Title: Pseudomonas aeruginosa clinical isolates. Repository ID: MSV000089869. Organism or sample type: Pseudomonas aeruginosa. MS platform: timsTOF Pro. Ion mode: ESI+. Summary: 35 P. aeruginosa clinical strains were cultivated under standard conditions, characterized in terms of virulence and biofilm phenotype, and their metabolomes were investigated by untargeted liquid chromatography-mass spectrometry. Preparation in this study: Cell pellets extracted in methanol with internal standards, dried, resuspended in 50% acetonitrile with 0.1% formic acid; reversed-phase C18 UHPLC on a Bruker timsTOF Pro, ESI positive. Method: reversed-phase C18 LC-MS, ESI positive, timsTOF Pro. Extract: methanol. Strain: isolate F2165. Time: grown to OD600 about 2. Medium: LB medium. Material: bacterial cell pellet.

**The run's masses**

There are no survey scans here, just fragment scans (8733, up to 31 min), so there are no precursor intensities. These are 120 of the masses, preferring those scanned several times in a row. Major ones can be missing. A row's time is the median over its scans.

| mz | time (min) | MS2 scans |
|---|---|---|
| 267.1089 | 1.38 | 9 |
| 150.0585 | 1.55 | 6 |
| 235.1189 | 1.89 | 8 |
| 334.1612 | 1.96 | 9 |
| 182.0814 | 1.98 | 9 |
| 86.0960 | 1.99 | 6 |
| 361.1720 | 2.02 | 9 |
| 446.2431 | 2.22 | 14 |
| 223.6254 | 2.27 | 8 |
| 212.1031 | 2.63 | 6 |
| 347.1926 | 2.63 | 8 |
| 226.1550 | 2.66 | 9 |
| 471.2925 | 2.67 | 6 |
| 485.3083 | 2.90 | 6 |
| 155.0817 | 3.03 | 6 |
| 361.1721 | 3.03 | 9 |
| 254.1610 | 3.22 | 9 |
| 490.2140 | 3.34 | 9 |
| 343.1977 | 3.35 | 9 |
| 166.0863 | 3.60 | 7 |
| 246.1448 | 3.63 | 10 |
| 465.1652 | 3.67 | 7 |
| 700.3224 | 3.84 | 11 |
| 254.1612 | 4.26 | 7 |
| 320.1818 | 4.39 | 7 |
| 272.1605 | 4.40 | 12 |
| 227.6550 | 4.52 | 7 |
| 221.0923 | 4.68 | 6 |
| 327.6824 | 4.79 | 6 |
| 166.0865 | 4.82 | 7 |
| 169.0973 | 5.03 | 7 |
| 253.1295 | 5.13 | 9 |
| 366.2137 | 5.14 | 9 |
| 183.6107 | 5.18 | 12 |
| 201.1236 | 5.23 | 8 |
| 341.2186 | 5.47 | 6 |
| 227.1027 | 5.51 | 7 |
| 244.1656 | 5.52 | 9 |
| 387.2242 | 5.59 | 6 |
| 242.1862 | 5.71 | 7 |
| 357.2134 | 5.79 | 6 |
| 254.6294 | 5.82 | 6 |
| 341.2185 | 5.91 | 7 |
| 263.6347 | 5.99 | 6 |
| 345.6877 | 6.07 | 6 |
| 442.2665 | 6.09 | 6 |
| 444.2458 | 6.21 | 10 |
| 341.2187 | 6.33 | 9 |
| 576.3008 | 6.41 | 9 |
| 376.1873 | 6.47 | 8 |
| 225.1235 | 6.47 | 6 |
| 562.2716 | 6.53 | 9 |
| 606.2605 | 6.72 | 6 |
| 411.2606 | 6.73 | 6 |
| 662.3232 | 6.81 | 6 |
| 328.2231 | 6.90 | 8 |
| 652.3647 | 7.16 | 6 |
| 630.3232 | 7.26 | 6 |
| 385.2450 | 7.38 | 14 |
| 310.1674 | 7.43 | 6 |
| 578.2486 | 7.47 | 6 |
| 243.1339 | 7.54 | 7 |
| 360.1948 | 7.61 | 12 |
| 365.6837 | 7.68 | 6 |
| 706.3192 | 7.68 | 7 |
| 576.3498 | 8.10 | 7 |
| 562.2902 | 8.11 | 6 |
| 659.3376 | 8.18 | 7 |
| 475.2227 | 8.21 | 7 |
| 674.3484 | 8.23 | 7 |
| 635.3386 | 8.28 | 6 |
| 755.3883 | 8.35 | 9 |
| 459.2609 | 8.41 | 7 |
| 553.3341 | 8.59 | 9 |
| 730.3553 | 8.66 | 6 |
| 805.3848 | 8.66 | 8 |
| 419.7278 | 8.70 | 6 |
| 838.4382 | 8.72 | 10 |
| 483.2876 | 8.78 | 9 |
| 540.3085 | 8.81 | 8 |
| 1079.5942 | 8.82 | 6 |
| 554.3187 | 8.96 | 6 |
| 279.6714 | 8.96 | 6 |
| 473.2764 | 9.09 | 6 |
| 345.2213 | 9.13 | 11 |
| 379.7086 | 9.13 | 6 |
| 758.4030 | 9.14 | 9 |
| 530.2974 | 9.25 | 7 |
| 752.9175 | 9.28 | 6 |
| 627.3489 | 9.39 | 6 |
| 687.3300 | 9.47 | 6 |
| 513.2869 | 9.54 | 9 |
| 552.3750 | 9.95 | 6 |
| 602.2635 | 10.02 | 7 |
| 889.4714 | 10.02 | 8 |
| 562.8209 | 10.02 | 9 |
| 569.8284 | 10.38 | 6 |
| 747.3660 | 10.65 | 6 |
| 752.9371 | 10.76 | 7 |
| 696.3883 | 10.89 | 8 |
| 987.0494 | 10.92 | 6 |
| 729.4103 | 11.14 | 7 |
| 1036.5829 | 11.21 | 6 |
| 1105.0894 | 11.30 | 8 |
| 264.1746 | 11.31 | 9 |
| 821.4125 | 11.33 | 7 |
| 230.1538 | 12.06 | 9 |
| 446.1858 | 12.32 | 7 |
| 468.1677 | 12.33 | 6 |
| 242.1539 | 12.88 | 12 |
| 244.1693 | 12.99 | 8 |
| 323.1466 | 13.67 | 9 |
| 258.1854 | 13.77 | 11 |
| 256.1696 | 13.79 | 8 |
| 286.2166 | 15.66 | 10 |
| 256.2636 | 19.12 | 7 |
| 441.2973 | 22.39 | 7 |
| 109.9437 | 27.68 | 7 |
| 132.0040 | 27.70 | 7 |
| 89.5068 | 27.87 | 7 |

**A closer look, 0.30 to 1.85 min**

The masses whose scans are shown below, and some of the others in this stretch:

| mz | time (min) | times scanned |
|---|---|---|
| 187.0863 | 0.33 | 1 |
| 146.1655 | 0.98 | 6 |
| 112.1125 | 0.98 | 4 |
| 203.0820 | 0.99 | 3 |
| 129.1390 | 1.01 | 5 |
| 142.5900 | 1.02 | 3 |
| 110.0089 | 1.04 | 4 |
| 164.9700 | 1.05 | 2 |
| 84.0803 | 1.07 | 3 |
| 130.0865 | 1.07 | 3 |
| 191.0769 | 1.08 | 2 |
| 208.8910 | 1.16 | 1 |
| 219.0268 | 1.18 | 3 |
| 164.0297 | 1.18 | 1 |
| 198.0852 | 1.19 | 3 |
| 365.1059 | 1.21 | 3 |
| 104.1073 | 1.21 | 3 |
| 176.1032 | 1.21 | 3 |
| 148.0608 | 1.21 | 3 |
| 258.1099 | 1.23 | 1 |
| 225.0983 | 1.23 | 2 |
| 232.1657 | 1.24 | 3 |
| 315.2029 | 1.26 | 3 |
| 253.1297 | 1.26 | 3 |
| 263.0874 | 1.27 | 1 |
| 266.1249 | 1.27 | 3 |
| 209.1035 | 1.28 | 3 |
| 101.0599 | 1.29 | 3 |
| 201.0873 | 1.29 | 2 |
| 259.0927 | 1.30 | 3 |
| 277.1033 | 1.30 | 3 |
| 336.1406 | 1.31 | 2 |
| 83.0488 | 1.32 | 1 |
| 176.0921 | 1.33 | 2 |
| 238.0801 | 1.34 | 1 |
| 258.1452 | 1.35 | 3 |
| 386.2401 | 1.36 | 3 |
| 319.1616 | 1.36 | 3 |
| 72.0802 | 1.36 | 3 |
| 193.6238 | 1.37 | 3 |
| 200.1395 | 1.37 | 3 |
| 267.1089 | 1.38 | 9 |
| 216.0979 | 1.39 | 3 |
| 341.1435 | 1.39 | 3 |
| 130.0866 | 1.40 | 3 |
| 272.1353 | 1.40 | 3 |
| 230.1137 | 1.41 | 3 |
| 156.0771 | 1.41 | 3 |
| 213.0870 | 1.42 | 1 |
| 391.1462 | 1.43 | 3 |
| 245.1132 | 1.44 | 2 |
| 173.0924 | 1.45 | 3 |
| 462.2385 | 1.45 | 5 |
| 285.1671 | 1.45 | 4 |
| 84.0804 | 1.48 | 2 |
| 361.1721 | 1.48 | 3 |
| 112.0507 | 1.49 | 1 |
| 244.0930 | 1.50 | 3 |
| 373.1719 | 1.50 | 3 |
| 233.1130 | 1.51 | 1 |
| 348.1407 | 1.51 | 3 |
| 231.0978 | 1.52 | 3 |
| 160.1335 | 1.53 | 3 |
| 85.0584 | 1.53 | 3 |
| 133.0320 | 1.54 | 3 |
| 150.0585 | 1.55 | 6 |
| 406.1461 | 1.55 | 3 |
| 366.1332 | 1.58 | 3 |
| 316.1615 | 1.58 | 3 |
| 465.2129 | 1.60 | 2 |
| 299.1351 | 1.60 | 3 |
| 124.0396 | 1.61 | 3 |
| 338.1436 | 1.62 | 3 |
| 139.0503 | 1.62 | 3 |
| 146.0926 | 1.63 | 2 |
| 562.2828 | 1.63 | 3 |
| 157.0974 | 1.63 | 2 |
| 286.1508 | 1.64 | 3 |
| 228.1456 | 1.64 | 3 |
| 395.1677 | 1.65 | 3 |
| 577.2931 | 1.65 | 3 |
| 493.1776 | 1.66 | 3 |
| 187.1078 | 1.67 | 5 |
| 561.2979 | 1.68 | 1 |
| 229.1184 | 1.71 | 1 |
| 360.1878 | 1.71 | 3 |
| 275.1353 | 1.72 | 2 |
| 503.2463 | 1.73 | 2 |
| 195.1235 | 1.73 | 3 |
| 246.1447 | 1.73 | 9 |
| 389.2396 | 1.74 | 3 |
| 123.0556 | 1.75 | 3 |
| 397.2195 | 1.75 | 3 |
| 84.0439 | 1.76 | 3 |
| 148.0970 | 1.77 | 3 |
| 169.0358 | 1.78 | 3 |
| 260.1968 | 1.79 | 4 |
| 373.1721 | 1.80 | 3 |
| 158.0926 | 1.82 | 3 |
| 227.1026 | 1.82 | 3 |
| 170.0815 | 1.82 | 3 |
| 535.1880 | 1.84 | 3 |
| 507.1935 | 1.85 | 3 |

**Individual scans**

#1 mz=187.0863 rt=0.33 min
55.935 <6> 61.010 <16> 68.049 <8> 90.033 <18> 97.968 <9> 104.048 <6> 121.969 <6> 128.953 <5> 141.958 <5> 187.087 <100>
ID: Likely formula C11H10N2O ([M+H]+, ion C11H11N2O+).

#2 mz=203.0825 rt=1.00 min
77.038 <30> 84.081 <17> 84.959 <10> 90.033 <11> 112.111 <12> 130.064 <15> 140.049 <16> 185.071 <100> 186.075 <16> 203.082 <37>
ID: [M+H]+ of C11H10N2O2; best candidate, uncertain: Vasicinone, O=c1c2ccccc2nc2n1CCC2O. This scan alone may not settle the call. Confidence 0.54.
Ranked candidates for C11H10N2O2 [M+H]+: Vasicinone, O=c1c2ccccc2nc2n1CCC2O (0.54) | not listed (0.46)
Peaks: m/z 203.082 C11H11N2O2+ precursor | m/z 185.071 C11H9N2O+ (H2O lost) | m/z 140.049 C10H6N+ (CH5NO2 lost) | m/z 130.064 C9H8N+ (C2H3NO2 lost) | m/z 90.033 C6H4N+

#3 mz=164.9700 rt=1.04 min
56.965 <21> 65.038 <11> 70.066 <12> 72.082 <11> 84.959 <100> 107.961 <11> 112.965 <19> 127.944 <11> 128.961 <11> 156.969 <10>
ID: Likely inorganic or metal-containing ion. Confidence 0.65.

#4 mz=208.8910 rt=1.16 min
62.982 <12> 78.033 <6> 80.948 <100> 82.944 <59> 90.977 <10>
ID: Likely inorganic or metal-containing ion. Confidence 0.80.

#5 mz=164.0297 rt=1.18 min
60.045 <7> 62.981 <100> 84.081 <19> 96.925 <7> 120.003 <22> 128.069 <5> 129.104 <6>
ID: No confident formula. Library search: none.

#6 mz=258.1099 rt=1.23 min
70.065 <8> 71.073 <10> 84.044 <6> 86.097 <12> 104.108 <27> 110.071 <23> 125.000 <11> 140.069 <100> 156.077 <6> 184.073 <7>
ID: Composition C8H21NO6P+; not identified further. Much of the strong signal is not assigned to this ion.

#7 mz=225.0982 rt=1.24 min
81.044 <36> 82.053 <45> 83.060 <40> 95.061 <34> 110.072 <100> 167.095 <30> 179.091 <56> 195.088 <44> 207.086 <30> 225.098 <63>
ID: Likely formula C9H12N4O3 ([M+H]+, ion C9H13N4O3+). Confidence 0.90.
Ranked candidates for C9H12N4O3 [M+H]+: O=C1NC(Cc2cnc[nH]2)C(=O)NC1CO (in silico) (0.13) | not listed (0.87)
Peaks: m/z 225.098 C9H13N4O3+ precursor | m/z 195.088 C8H11N4O2+ (CH2O lost) | m/z 110.072 C5H8N3+ | m/z 95.061 C5H7N2+ | m/z 83.060 C4H7N2+ | m/z 81.044 C4H5N2+

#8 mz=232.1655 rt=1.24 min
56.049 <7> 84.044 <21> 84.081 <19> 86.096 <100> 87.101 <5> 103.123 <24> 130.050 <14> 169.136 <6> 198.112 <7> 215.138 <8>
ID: Likely 2-amino-5-(5-aminopentylamino)-5-oxopentanoic acid, NCCCCCNC(=O)CCC(N)C(=O)O (C10H21N3O3, [M+H]+). Confidence 0.74.
Ranked candidates for C10H21N3O3 [M+H]+: 2-amino-5-(5-aminopentylamino)-5-oxopentanoic acid, NCCCCCNC(=O)CCC(N)C(=O)O (0.74) | not listed (0.26)
Peaks: m/z 215.138 C10H19N2O3+ (NH3 lost) | m/z 130.050 C5H8NO3+ (*C(=O)CCC(N)C(=O)O) | m/z 103.123 C5H15N2+ (*NCCCCCN) | m/z 86.096 C5H12N+ (*CCCCCN) | m/z 84.081 C5H10N+ | m/z 84.044 C4H6NO+ | m/z 56.049 C3H6N+

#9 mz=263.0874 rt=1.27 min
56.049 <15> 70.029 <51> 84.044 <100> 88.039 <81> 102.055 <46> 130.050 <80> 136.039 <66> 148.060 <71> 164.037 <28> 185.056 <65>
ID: C9H14N2O7, [M+H]+: Asp-Glu or an isomer (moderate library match). NC(CC(=O)O)C(O)=NC(CCC(=O)O)C(=O)O.
Peaks: m/z 185.056 C7H9N2O4+ (C2H6O3 lost) | m/z 148.060 C5H10NO4+ | m/z 136.039 C7H6NO2+ | m/z 130.050 C5H8NO3+ | m/z 102.055 C4H8NO2+ | m/z 88.039 C3H6NO2+ | m/z 84.044 C4H6NO+ | m/z 70.029 C3H4NO+

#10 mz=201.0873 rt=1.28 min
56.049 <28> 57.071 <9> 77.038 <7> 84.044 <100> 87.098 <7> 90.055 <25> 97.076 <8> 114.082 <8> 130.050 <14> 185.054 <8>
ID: Likely formula C8H12N2O4 ([M+H]+, ion C8H13N2O4+). Confidence 0.77.
Ranked candidates: Alanine glutamate, CC(N)C(=O)NC(CCC(=O)O)C(=O)O as [M+H-H2O]+ (0.07) | 2-[[(2S)-5-oxopyrrolidine-2-carbonyl]amino]propanoic acid, CC(NC(=O)C1CCC(=O)N1)C(=O)O as [M+H]+ (0.05) | not listed (0.88)
Peaks: m/z 130.050 C5H8NO3+ (C3H5NO lost) | m/z 97.076 C5H9N2+ | m/z 90.055 C3H8NO2+ | m/z 84.044 C4H6NO+ | m/z 77.038 C6H5+

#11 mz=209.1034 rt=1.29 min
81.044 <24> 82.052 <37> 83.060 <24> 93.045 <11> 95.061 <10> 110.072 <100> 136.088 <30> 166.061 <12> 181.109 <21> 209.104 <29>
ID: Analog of Cyclo(his-pro) (O=C1NC(Cc2cnc[nH]2)C(=O)N2CCCC12); mass difference -26.0157, -C2H2. 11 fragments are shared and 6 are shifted. Formula C9H12N4O2, [M+H]+. Probably C2H2 fewer; the site is not known. Treat the relationship as a lead only.
Peaks: m/z 209.104 C9H13N4O2+ precursor | m/z 181.109 C8H13N4O+ (CO lost) | m/z 166.061 C7H8N3O2+ (C2H5N lost) | m/z 136.088 C7H10N3+ (C2H3NO2 lost) | m/z 110.072 C5H8N3+ (C4H5NO2 lost) | m/z 95.061 C5H7N2+ | m/z 93.045 C5H5N2+ | m/z 83.060 C4H7N2+ | m/z 81.044 C4H5N2+

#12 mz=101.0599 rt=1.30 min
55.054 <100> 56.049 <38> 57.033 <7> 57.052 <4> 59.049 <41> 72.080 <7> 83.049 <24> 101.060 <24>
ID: Likely formula C5H8O2 ([M+H]+, ion C5H9O2+). Confidence 0.98.
Ranked candidates for C5H8O2 [M+H]+: 5-valerolactone, O=C1CCCCO1 (0.49) | 4-pentenoic acid, C=CCCC(=O)O (0.05) | Gamma-Valerolactone, CC1CCC(=O)O1 (0.05) | Glutaraldehyde, O=CCCCC=O (0.03) | not listed (0.38)
Peaks: m/z 101.060 C5H9O2+ precursor | m/z 83.049 C5H7O+ (H2O lost) | m/z 59.049 C3H7O+ (C2H2O lost) | m/z 57.033 C3H5O+ (C2H4O lost) | m/z 55.054 C4H7+ (CH2O2 lost)

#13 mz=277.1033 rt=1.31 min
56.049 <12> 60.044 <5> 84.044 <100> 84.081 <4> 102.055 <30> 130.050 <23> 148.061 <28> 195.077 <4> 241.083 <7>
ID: [M+H]+ of C10H16N2O7; a weak lead is Glu-glu, NC(CCC(=O)O)C(=O)NC(CCC(=O)O)C(=O)O or something close to it. Confidence 0.69. Class: Carboxylic acids and derivatives.
Peaks: m/z 241.083 C10H13N2O5+ (2 H2O lost) | m/z 195.077 C9H11N2O3+ | m/z 148.061 C5H10NO4+ | m/z 130.050 C5H8NO3+ | m/z 102.055 C4H8NO2+ | m/z 84.044 C4H6NO+ | m/z 60.044 C2H6NO+ | m/z 56.049 C3H6N+

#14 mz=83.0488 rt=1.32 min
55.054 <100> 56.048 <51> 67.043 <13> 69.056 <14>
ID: Appears at about the same time as scan 12, and the two masses fit one molecule, C5H8O2, as [M+H]+ there and [M+H-H2O]+ here. The ion is then C5H7O+.
Peaks: m/z 55.054 C4H7+ (CO lost)

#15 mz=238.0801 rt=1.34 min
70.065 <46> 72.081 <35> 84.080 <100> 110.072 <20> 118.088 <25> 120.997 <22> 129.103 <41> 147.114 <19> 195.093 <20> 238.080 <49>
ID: Composition C8H13N3NaO4+; not identified further. This ion alone may not settle the call. Confidence 0.96.
Peaks: m/z 238.080 C8H13N3NaO4+ precursor | m/z 129.103 C6H13N2O+ | m/z 110.072 C5H8N3+ | m/z 84.080 C5H10N+ | m/z 72.081 C4H10N+ | m/z 70.065 C4H8N+

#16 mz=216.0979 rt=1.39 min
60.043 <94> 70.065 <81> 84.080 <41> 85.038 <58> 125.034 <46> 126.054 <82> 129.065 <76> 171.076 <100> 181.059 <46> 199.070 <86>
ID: Ion formula probably C8H14N3O4+. This scan alone may not settle the call.

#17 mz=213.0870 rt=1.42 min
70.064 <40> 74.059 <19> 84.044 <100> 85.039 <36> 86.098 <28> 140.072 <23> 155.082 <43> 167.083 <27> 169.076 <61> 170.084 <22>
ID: Ion formula probably C9H13N2O4+. Possibly formed in the source. Confidence 0.89.
Peaks: m/z 155.082 C7H11N2O2+ (C2H2O2 lost) | m/z 140.072 C7H10NO2+ (C2H3NO2 lost) | m/z 85.039 C3H5N2O+ | m/z 84.044 C4H6NO+ | m/z 70.064 C4H8N+

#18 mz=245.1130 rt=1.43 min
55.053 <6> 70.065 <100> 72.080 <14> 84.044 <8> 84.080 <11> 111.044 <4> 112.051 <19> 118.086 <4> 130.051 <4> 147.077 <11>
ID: [M+H]+ of C10H16N2O5; a weak lead is Prolylglutamic acid, O=C(O)CCC(NC(=O)C1CCCN1)C(=O)O or something close to it. Confidence 0.62. Class: Carboxylic acids and derivatives.
Peaks: m/z 147.077 C5H11N2O3+ (C5H6O2 lost) | m/z 130.051 C5H8NO3+ | m/z 111.044 C6H7O2+ | m/z 84.080 C5H10N+ | m/z 84.044 C4H6NO+ | m/z 72.080 C4H10N+ | m/z 70.065 C4H8N+

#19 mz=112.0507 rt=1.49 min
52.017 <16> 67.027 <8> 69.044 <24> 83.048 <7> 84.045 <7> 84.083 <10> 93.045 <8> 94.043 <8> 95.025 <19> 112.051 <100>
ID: [M+H]+ of C4H5N3O; best candidate, uncertain: Cytosine, N=c1ccnc(O)[nH]1. This scan alone may not settle the call. Confidence 0.60.
Ranked candidates for C4H5N3O [M+H]+: Cytosine, N=c1ccnc(O)[nH]1 (0.60) | not listed (0.40)
Peaks: m/z 112.051 C4H6N3O+ precursor | m/z 95.025 C4H3N2O+ (NH3 lost) | m/z 69.044 C3H5N2+ (HNCO lost) | m/z 52.017 C3H2N+ (CH4N2O lost)

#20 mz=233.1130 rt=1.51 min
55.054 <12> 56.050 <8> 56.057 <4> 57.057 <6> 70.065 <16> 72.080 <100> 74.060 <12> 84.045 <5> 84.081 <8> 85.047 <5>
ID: [M+H]+ of C9H16N2O5; a weak lead is H-val-asp-oh, CC(C)C(N)C(=O)NC(CC(=O)O)C(=O)O or something close to it. Confidence 0.68.
Peaks: m/z 84.081 C5H10N+ | m/z 84.045 C4H6NO+ | m/z 74.060 C3H8NO+ | m/z 72.080 C4H10N+ | m/z 70.065 C4H8N+ | m/z 56.050 C3H6N+ | m/z 55.054 C4H7+

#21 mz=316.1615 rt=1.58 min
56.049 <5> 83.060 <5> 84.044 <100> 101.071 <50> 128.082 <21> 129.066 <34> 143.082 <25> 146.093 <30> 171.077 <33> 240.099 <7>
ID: [M+H]+ of C12H21N5O5; probably N2-Acetyl-glutaminyl-glutamamide, CC(=O)NC(CCC(N)=O)C(=O)NC(CCC(N)=O)C(N)=O or a near isomer. Confidence 0.77.
Peaks: m/z 240.099 C10H14N3O4+ (C2H8N2O lost) | m/z 171.077 C7H11N2O3+ | m/z 146.093 C5H12N3O2+ | m/z 143.082 C6H11N2O2+ | m/z 129.066 C5H9N2O2+ | m/z 128.082 C5H10N3O+ | m/z 101.071 C4H9N2O+ | m/z 84.044 C4H6NO+ | m/z 83.060 C4H7N2+ | m/z 56.049 C3H6N+

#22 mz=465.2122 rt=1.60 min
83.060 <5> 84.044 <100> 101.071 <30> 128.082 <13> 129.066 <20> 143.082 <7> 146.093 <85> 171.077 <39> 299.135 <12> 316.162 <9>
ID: Low-mass fragments fit 171.077 C7H11N2O3+, 146.093 C5H12N3O2+, 143.082 C6H11N2O2+, 129.066 C5H9N2O2+, 101.071 C4H9N2O+, 84.044 C4H6NO+, 83.060 C4H7N2+. No confident formula. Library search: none.

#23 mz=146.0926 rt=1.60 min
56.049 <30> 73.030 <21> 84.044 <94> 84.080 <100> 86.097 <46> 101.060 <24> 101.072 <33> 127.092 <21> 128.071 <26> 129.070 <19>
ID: Ion formula probably C5H12N3O2+.

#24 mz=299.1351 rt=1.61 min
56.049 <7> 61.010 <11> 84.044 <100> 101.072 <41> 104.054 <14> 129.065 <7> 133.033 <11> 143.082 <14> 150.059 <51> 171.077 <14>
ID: Ion formula probably C12H19N4O5+. This ion alone may not settle the call. Confidence 0.66.
Peaks: m/z 171.077 C7H11N2O3+ | m/z 143.082 C6H11N2O2+ | m/z 129.065 C5H9N2O2+ | m/z 101.072 C4H9N2O+ | m/z 84.044 C4H6NO+ | m/z 56.049 C3H6N+

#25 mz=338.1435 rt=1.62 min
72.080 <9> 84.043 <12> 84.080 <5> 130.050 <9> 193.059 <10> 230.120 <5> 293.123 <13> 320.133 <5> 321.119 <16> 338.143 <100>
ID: Elutes with scan 21, and together they fit one molecule, C12H21N5O5, as [M+H]+ there and [M+Na]+ here. The ion is then C12H21N5NaO5+.
Peaks: m/z 338.143 C12H21N5NaO5+ precursor | m/z 320.133 C12H19N5NaO4+ (H2O lost) | m/z 293.123 C11H18N4NaO4+ (CH3NO lost) | m/z 193.059 C7H10N2NaO3+ | m/z 130.050 C5H8NO3+ | m/z 84.080 C5H10N+ | m/z 72.080 C4H10N+

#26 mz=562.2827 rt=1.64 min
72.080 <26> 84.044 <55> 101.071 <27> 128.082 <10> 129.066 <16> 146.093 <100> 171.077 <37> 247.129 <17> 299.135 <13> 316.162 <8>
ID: Low-mass fragments fit 171.077 C7H11N2O3+, 146.093 C5H12N3O2+, 129.066 C5H9N2O2+, 128.082 C5H10N3O+, 101.071 C4H9N2O+, 84.044 C4H6NO+. No confident formula. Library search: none.

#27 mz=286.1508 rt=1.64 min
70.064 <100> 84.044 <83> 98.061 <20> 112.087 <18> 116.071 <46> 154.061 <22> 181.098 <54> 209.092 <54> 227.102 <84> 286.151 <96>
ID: Likely formula C11H19N5O4 ([M+H]+, ion C11H20N5O4+). Confidence 0.90. Class: Carboxylic acids and derivatives.
Ranked candidates for C11H19N5O4 [M+H]+: NC(N)=NCCCC(NC(=O)C1CCC(=O)N1)C(=O)O (0.16) | not listed (0.84)
Peaks: m/z 286.151 C11H20N5O4+ precursor | m/z 227.102 C10H15N2O4+ (CH5N3 lost) | m/z 209.092 C10H13N2O3+ (CH7N3O lost) | m/z 181.098 C9H13N2O2+ | m/z 154.061 C6H8N3O2+ | m/z 116.071 C5H10NO2+ | m/z 112.087 C5H10N3+ | m/z 98.061 C5H8NO+ | m/z 84.044 C4H6NO+ | m/z 70.064 C4H8N+

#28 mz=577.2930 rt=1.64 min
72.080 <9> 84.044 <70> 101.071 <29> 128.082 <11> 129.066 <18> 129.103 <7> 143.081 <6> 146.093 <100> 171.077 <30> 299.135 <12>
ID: Low-mass fragments fit 171.077 C7H11N2O3+, 146.093 C5H12N3O2+, 143.081 C6H11N2O2+, 129.103 C6H13N2O+, 129.066 C5H9N2O2+, 128.082 C5H10N3O+, 101.071 C4H9N2O+, 84.044 C4H6NO+, 72.080 C4H10N+. No confident formula. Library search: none.

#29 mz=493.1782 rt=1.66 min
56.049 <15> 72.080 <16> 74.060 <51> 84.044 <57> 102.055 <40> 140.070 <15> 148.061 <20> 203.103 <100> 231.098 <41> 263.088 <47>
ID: Likely formula C18H28N4O12 ([M+H]+, ion C18H29N4O12+). Confidence 0.97. Class: Polypeptides.
Ranked candidates for C18H28N4O12 [M+H]+: CC(O)C(N)C(=O)NC(CCC(=O)O)C(=O)NC(CC(=O)O)C(=O)NC(CCC(=O)O)C(=O)O (in silico) (0.18) | not listed (0.82)
Peaks: m/z 263.088 C9H15N2O7+ | m/z 231.098 C9H15N2O5+ | m/z 203.103 C8H15N2O4+ | m/z 148.061 C5H10NO4+ | m/z 140.070 C7H10NO2+ | m/z 102.055 C4H8NO2+ | m/z 84.044 C4H6NO+ | m/z 74.060 C3H8NO+ | m/z 72.080 C4H10N+ | m/z 56.049 C3H6N+

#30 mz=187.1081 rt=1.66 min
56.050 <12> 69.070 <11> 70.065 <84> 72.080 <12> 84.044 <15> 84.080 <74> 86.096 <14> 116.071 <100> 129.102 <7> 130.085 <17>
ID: Composition C8H15N2O3+; not identified further. Confidence 1.00.
Peaks: m/z 129.102 C6H13N2O+ (C2H2O2 lost) | m/z 116.071 C5H10NO2+ (C3H5NO lost) | m/z 86.096 C5H12N+ | m/z 84.080 C5H10N+ | m/z 84.044 C4H6NO+ | m/z 72.080 C4H10N+ | m/z 70.065 C4H8N+ | m/z 69.070 C5H9+ | m/z 56.050 C3H6N+

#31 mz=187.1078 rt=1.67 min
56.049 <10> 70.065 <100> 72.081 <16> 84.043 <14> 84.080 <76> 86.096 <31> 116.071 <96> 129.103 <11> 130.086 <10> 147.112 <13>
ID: Composition C8H15N2O3+; not identified further. Confidence 1.00. Class: Carboxylic acids and derivatives.
Peaks: m/z 130.086 C6H12NO2+ (C2H3NO lost) | m/z 129.103 C6H13N2O+ (C2H2O2 lost) | m/z 116.071 C5H10NO2+ (C3H5NO lost) | m/z 86.096 C5H12N+ | m/z 84.080 C5H10N+ | m/z 72.081 C4H10N+ | m/z 70.065 C4H8N+ | m/z 56.049 C3H6N+

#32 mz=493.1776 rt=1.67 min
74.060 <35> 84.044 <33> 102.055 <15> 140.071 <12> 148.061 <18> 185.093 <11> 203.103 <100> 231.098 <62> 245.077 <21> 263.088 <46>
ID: Likely formula C18H28N4O12 ([M+H]+, ion C18H29N4O12+). Confidence 0.98.
Ranked candidates for C18H28N4O12 [M+H]+: CC(O)C(N)C(=O)NC(CCC(=O)O)C(=O)NC(CC(=O)O)C(=O)NC(CCC(=O)O)C(=O)O (in silico) (0.18) | not listed (0.82)
Peaks: m/z 263.088 C9H15N2O7+ | m/z 245.077 C9H13N2O6+ | m/z 231.098 C9H15N2O5+ | m/z 203.103 C8H15N2O4+ | m/z 185.093 C8H13N2O3+ | m/z 148.061 C5H10NO4+ | m/z 140.071 C7H10NO2+ | m/z 102.055 C4H8NO2+ | m/z 84.044 C4H6NO+ | m/z 74.060 C3H8NO+

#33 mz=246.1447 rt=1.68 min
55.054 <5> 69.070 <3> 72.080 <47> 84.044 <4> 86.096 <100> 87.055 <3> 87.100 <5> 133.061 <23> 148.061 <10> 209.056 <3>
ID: Likely formula C10H19N3O4 ([M+H]+, ion C10H20N3O4+). Confidence 0.98.
Peaks: m/z 148.061 C5H10NO4+ (C5H10N2 lost) | m/z 133.061 C4H9N2O3+ | m/z 86.096 C5H12N+ | m/z 72.080 C4H10N+ | m/z 55.054 C4H7+

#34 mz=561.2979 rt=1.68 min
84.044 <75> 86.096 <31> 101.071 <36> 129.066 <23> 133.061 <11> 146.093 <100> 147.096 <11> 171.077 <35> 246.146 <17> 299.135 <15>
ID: Low-mass fragments fit 171.077 C7H11N2O3+, 146.093 C5H12N3O2+, 129.066 C5H9N2O2+, 101.071 C4H9N2O+, 86.096 C5H12N+, 84.044 C4H6NO+. No confident formula. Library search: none.

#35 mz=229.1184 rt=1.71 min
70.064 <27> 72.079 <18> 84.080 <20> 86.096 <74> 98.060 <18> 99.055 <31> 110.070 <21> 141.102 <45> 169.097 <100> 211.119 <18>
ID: Composition C10H17N2O4+; not identified further. Confidence 0.95.
Peaks: m/z 169.097 C8H13N2O2+ (C2H4O2 lost) | m/z 141.102 C7H13N2O+ (C3H4O3 lost) | m/z 99.055 C4H7N2O+ | m/z 98.060 C5H8NO+ | m/z 86.096 C5H12N+ | m/z 84.080 C5H10N+ | m/z 70.064 C4H8N+

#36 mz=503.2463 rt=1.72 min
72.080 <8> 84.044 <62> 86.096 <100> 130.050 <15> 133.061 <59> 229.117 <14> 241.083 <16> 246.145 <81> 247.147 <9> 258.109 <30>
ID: Composition C20H35N6O9+; not identified further. Confidence 1.00.
Peaks: m/z 258.109 C10H16N3O5+ | m/z 246.145 C10H20N3O4+ | m/z 229.117 C8H15N5O3+• | m/z 133.061 C4H9N2O3+ | m/z 130.050 C5H8NO3+ | m/z 86.096 C5H12N+ | m/z 84.044 C4H6NO+ | m/z 72.080 C4H10N+

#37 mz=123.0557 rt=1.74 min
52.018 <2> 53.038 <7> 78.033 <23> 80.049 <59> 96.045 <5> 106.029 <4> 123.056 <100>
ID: Level 2: Nicotinamide | C6H6N2O | [M+H]+ | NC(=O)c1cccnc1.
Peaks: m/z 123.056 C6H7N2O+ precursor | m/z 106.029 C6H4NO+ (NH3 lost) | m/z 96.045 C5H6NO+ (HCN lost) | m/z 80.049 C5H6N+ (HNCO lost) | m/z 78.033 C5H4N+ (CH3NO lost) | m/z 53.038 C4H5+ (C2H2N2O lost) | m/z 52.018 C3H2N+ (C3H5NO lost)

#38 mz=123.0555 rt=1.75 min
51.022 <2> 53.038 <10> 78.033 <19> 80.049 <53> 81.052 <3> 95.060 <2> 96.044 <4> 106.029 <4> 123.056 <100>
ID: Level 2: Nicotinamide | C6H6N2O | [M+H]+ | NC(=O)c1cccnc1 Isomers are not excluded.
Peaks: m/z 123.056 C6H7N2O+ precursor | m/z 106.029 C6H4NO+ (NH3 lost) | m/z 96.044 C5H6NO+ (HCN lost) | m/z 95.060 C5H7N2+ (CO lost) | m/z 80.049 C5H6N+ (HNCO lost) | m/z 78.033 C5H4N+ (CH3NO lost) | m/z 53.038 C4H5+ (C2H2N2O lost) | m/z 51.022 C4H3+ (C2H4N2O lost)

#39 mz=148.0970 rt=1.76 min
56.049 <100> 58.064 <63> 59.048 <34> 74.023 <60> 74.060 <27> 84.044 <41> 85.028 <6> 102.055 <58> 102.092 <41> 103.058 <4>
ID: Composition C6H14NO3+; not identified further. Confidence 1.00.
Peaks: m/z 102.092 C5H12NO+ (CH2O2 lost) | m/z 102.055 C4H8NO2+ (C2H6O lost) | m/z 85.028 C4H5O2+ | m/z 84.044 C4H6NO+ | m/z 74.060 C3H8NO+ (C3H6O2 lost) | m/z 74.023 C2H4NO2+ (C4H10O lost) | m/z 59.048 C3H7O+ (C3H7NO2 lost) | m/z 58.064 C3H8N+ (C3H6O3 lost) | m/z 56.049 C3H6N+ (C3H8O3 lost)

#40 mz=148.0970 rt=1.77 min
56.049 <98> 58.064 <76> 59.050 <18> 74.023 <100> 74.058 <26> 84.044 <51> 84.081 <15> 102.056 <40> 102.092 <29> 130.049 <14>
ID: Composition C6H14NO3+; not identified further. Confidence 1.00. Class: Carboxylic acids and derivatives.
Peaks: m/z 102.092 C5H12NO+ (CH2O2 lost) | m/z 102.056 C4H8NO2+ (C2H6O lost) | m/z 84.081 C5H10N+ (CH2O2 + H2O lost) | m/z 84.044 C4H6NO+ | m/z 74.023 C2H4NO2+ (C4H10O lost) | m/z 59.050 C3H7O+ (C3H7NO2 lost) | m/z 56.049 C3H6N+ (C3H8O3 lost)

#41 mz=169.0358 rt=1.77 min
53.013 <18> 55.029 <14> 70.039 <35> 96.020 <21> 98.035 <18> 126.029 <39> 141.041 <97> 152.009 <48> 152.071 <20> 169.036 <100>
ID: C5H4N4O3, [M+H]+: Uric acid or an isomer (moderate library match). O=c1[nH]c(=O)c2[nH]c(=O)[nH]c2[nH]1.
Peaks: m/z 169.036 C5H5N4O3+ precursor | m/z 141.041 C4H5N4O2+ (CO lost) | m/z 126.029 C4H4N3O2+ (HNCO lost) | m/z 98.035 C3H4N3O+ (C2HNO2 lost) | m/z 96.020 C3H2N3O+ (C2H3NO2 lost) | m/z 55.029 C2H3N2+

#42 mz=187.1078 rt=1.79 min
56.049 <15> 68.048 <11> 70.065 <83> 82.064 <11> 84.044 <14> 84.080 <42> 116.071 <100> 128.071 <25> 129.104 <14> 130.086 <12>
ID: Likely formula C8H14N2O3 ([M+H]+, ion C8H15N2O3+). Confidence 0.91.
Ranked candidates for C8H14N2O3 [M+H]+: Alanyl-proline, CC(N)C(=O)N1CCCC1C(=O)O (0.46) | not listed (0.54)
Peaks: m/z 130.086 C6H12NO2+ (C2H3NO lost) | m/z 128.071 C6H10NO2+ (C2H5NO lost) | m/z 116.071 C5H10NO2+ (C3H5NO lost) | m/z 84.080 C5H10N+ | m/z 84.044 C4H6NO+ | m/z 70.065 C4H8N+ | m/z 56.049 C3H6N+

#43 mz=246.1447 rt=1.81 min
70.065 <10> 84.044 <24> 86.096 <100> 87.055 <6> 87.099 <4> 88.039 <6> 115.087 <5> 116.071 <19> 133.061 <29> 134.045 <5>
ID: Likely formula C10H19N3O4 ([M+H]+, ion C10H20N3O4+). Confidence 0.98.
Peaks: m/z 134.045 C4H8NO4+ | m/z 133.061 C4H9N2O3+ | m/z 116.071 C5H10NO2+ | m/z 115.087 C5H11N2O+ | m/z 88.039 C3H6NO2+ | m/z 87.055 C3H7N2O+ | m/z 86.096 C5H12N+ | m/z 84.044 C4H6NO+ | m/z 70.065 C4H8N+

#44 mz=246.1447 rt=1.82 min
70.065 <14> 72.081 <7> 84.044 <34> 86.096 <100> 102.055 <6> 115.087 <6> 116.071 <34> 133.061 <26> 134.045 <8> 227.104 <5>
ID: Likely formula C10H19N3O4 ([M+H]+, ion C10H20N3O4+). Confidence 0.97.
Peaks: m/z 134.045 C4H8NO4+ | m/z 133.061 C4H9N2O3+ | m/z 116.071 C5H10NO2+ | m/z 115.087 C5H11N2O+ | m/z 102.055 C4H8NO2+ | m/z 86.096 C5H12N+ | m/z 84.044 C4H6NO+ | m/z 72.081 C4H10N+ | m/z 70.065 C4H8N+

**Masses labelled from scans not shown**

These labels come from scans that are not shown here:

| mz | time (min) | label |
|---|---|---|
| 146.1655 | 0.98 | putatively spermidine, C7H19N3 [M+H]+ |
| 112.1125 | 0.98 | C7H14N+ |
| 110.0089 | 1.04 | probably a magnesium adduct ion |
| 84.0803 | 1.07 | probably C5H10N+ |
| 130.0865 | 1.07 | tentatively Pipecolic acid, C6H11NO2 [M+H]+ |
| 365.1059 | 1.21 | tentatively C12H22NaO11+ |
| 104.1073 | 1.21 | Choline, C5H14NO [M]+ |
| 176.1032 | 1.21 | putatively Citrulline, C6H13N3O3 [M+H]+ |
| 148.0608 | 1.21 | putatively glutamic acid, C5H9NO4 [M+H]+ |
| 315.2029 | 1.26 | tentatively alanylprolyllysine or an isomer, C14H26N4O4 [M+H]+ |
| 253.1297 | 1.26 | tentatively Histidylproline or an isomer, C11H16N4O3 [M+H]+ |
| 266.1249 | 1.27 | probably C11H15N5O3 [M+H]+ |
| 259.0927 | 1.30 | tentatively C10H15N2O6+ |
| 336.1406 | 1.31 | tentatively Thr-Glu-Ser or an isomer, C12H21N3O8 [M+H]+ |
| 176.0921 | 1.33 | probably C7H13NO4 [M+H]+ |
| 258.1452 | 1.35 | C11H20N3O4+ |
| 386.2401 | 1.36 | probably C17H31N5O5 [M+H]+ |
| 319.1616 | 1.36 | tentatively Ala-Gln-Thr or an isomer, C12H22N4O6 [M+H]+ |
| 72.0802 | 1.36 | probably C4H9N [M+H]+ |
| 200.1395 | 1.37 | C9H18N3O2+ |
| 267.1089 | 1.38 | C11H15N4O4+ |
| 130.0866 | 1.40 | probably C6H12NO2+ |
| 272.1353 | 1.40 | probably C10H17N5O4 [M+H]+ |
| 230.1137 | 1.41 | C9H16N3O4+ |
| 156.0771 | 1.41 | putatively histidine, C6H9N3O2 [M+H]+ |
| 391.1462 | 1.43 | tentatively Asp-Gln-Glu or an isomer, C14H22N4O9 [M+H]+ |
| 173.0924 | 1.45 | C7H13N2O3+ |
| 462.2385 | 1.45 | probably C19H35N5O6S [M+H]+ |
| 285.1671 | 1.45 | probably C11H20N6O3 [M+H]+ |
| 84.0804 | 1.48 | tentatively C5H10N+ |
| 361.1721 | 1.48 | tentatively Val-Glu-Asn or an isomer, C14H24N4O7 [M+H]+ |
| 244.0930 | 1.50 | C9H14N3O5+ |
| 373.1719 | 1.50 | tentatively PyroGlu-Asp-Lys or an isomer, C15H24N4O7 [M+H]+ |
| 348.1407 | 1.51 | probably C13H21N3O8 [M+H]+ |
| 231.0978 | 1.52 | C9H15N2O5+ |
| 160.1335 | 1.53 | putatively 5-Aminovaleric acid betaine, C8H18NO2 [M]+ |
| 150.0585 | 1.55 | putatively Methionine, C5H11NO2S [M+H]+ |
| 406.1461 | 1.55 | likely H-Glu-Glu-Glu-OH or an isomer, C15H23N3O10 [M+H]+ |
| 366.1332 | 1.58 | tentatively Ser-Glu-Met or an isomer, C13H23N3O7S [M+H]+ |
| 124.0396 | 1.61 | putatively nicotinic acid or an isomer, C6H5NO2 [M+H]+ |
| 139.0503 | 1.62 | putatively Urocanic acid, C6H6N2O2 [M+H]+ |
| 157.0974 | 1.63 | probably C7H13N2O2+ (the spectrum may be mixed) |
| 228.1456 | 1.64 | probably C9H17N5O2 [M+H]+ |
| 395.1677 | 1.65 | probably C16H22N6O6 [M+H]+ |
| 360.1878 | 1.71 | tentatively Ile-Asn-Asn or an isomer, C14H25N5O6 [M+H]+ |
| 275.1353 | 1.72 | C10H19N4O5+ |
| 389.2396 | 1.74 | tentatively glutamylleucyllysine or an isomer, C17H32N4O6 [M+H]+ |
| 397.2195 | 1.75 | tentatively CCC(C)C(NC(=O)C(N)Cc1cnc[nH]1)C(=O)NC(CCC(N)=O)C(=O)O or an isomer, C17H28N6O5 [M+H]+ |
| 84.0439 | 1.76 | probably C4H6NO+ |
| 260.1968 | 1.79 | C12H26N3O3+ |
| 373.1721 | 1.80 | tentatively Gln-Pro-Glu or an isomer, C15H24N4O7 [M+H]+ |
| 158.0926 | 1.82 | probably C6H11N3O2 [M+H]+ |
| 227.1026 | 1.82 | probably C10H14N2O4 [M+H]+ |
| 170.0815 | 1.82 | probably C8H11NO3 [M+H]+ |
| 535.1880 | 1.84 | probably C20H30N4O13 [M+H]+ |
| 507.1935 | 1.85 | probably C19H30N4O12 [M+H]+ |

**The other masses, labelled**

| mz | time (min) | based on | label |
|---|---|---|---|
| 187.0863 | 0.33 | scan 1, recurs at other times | probably C11H10N2O [M+H]+ (perhaps background, or a peak's tail) |
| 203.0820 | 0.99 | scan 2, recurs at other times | tentatively Vasicinone, C11H10N2O2 [M+H]+ (perhaps background, or a peak's tail) |
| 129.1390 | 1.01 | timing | probably [M+H-NH3]+ of the molecule that gives 146.1655 (putatively spermidine) |
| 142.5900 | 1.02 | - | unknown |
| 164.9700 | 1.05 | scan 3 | probably an inorganic or metal-containing ion |
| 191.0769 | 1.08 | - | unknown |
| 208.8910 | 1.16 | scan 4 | probably an inorganic or metal-containing ion |
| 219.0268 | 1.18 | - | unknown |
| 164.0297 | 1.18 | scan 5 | unknown |
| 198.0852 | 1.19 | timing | probably [M+Na]+ of the molecule that gives 176.1032 (putatively Citrulline) |
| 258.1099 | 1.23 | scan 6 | probably C8H21NO6P+ (the spectrum may be mixed) |
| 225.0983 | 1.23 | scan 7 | probably C9H12N4O3 [M+H]+ |
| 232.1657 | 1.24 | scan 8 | likely 2-amino-5-(5-aminopentylamino)-5-oxopentanoic acid, C10H21N3O3 [M+H]+ |
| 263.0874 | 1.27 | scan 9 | tentatively Asp-Glu or an isomer, C9H14N2O7 [M+H]+ |
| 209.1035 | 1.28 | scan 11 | probably C9H12N4O2 [M+H]+ |
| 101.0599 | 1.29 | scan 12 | probably C5H8O2 [M+H]+ |
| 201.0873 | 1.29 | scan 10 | probably C8H12N2O4 [M+H]+ |
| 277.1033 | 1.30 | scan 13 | tentatively Glu-glu or an isomer, C10H16N2O7 [M+H]+ |
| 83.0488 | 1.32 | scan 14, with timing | probably [M+H-H2O]+ of the molecule that gives 101.0599 (C5H8O2) |
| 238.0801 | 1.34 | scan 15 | probably C8H13N3NaO4+ |
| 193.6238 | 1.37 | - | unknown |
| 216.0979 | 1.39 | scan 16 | tentatively C8H14N3O4+ |
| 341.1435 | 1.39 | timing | probably [M+Na]+ of the molecule that gives 319.1616 (tentatively Ala-Gln-Thr or an isomer) |
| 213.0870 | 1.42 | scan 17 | tentatively C9H13N2O4+ |
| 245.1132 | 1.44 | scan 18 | tentatively Prolylglutamic acid or an isomer, C10H16N2O5 [M+H]+ |
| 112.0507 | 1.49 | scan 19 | tentatively Cytosine, C4H5N3O [M+H]+ |
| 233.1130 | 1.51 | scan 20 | tentatively H-val-asp-oh or an isomer, C9H16N2O5 [M+H]+ |
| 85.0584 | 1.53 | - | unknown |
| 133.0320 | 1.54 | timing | probably [M+H-NH3]+ of the molecule that gives 150.0585 (putatively Methionine) |
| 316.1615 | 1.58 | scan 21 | likely N2-Acetyl-glutaminyl-glutamamide or an isomer, C12H21N5O5 [M+H]+ |
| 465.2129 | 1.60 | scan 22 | unknown |
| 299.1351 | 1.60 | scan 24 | tentatively C12H19N4O5+ |
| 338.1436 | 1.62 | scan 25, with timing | probably [M+Na]+ of the molecule that gives 316.1615 (likely N2-Acetyl-glutaminyl-glutamamide or an isomer) |
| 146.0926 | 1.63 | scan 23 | tentatively C5H12N3O2+ |
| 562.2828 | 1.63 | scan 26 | unknown |
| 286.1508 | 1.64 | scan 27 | probably C11H19N5O4 [M+H]+ |
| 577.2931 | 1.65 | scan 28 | unknown |
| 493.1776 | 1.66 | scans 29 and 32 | probably C18H28N4O12 [M+H]+ |
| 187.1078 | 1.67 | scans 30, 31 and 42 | probably C8H14N2O3 [M+H]+ |
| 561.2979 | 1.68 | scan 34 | unknown |
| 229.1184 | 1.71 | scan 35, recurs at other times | C10H17N2O4+ (perhaps background, or a peak's tail) |
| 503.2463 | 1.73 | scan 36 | C20H35N6O9+ |
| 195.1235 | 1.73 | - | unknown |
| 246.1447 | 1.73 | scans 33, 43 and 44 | probably C10H19N3O4 [M+H]+ |
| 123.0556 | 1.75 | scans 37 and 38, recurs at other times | putatively Nicotinamide, C6H6N2O [M+H]+ (perhaps background, or a peak's tail) |
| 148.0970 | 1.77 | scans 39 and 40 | C6H14NO3+ |
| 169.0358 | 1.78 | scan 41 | tentatively Uric acid or an isomer, C5H4N4O3 [M+H]+ |

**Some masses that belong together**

- At 0.98 min, 2 masses probably come from one molecule, putatively spermidine (C7H19N3): 146.1655 [M+H]+ and 129.1390 [M+H-NH3]+.
- At 1.21 min, 2 masses probably come from one molecule, putatively Citrulline (C6H13N3O3): 176.1032 [M+H]+ and 198.0852 [M+Na]+.
- At 1.29 min, 2 masses probably come from one molecule, C5H8O2: 101.0599 [M+H]+ and 83.0488 [M+H-H2O]+.
- At 1.36 min, 2 masses probably come from one molecule, tentatively Ala-Gln-Thr or an isomer (C12H22N4O6): 319.1616 [M+H]+ and 341.1435 [M+Na]+.
- At 1.55 min, 2 masses probably come from one molecule, putatively Methionine (C5H11NO2S): 150.0585 [M+H]+ and 133.0320 [M+H-NH3]+.
- At 1.58 min, 2 masses probably come from one molecule, likely N2-Acetyl-glutaminyl-glutamamide or an isomer (C12H21N5O5): 316.1615 [M+H]+ and 338.1436 [M+Na]+.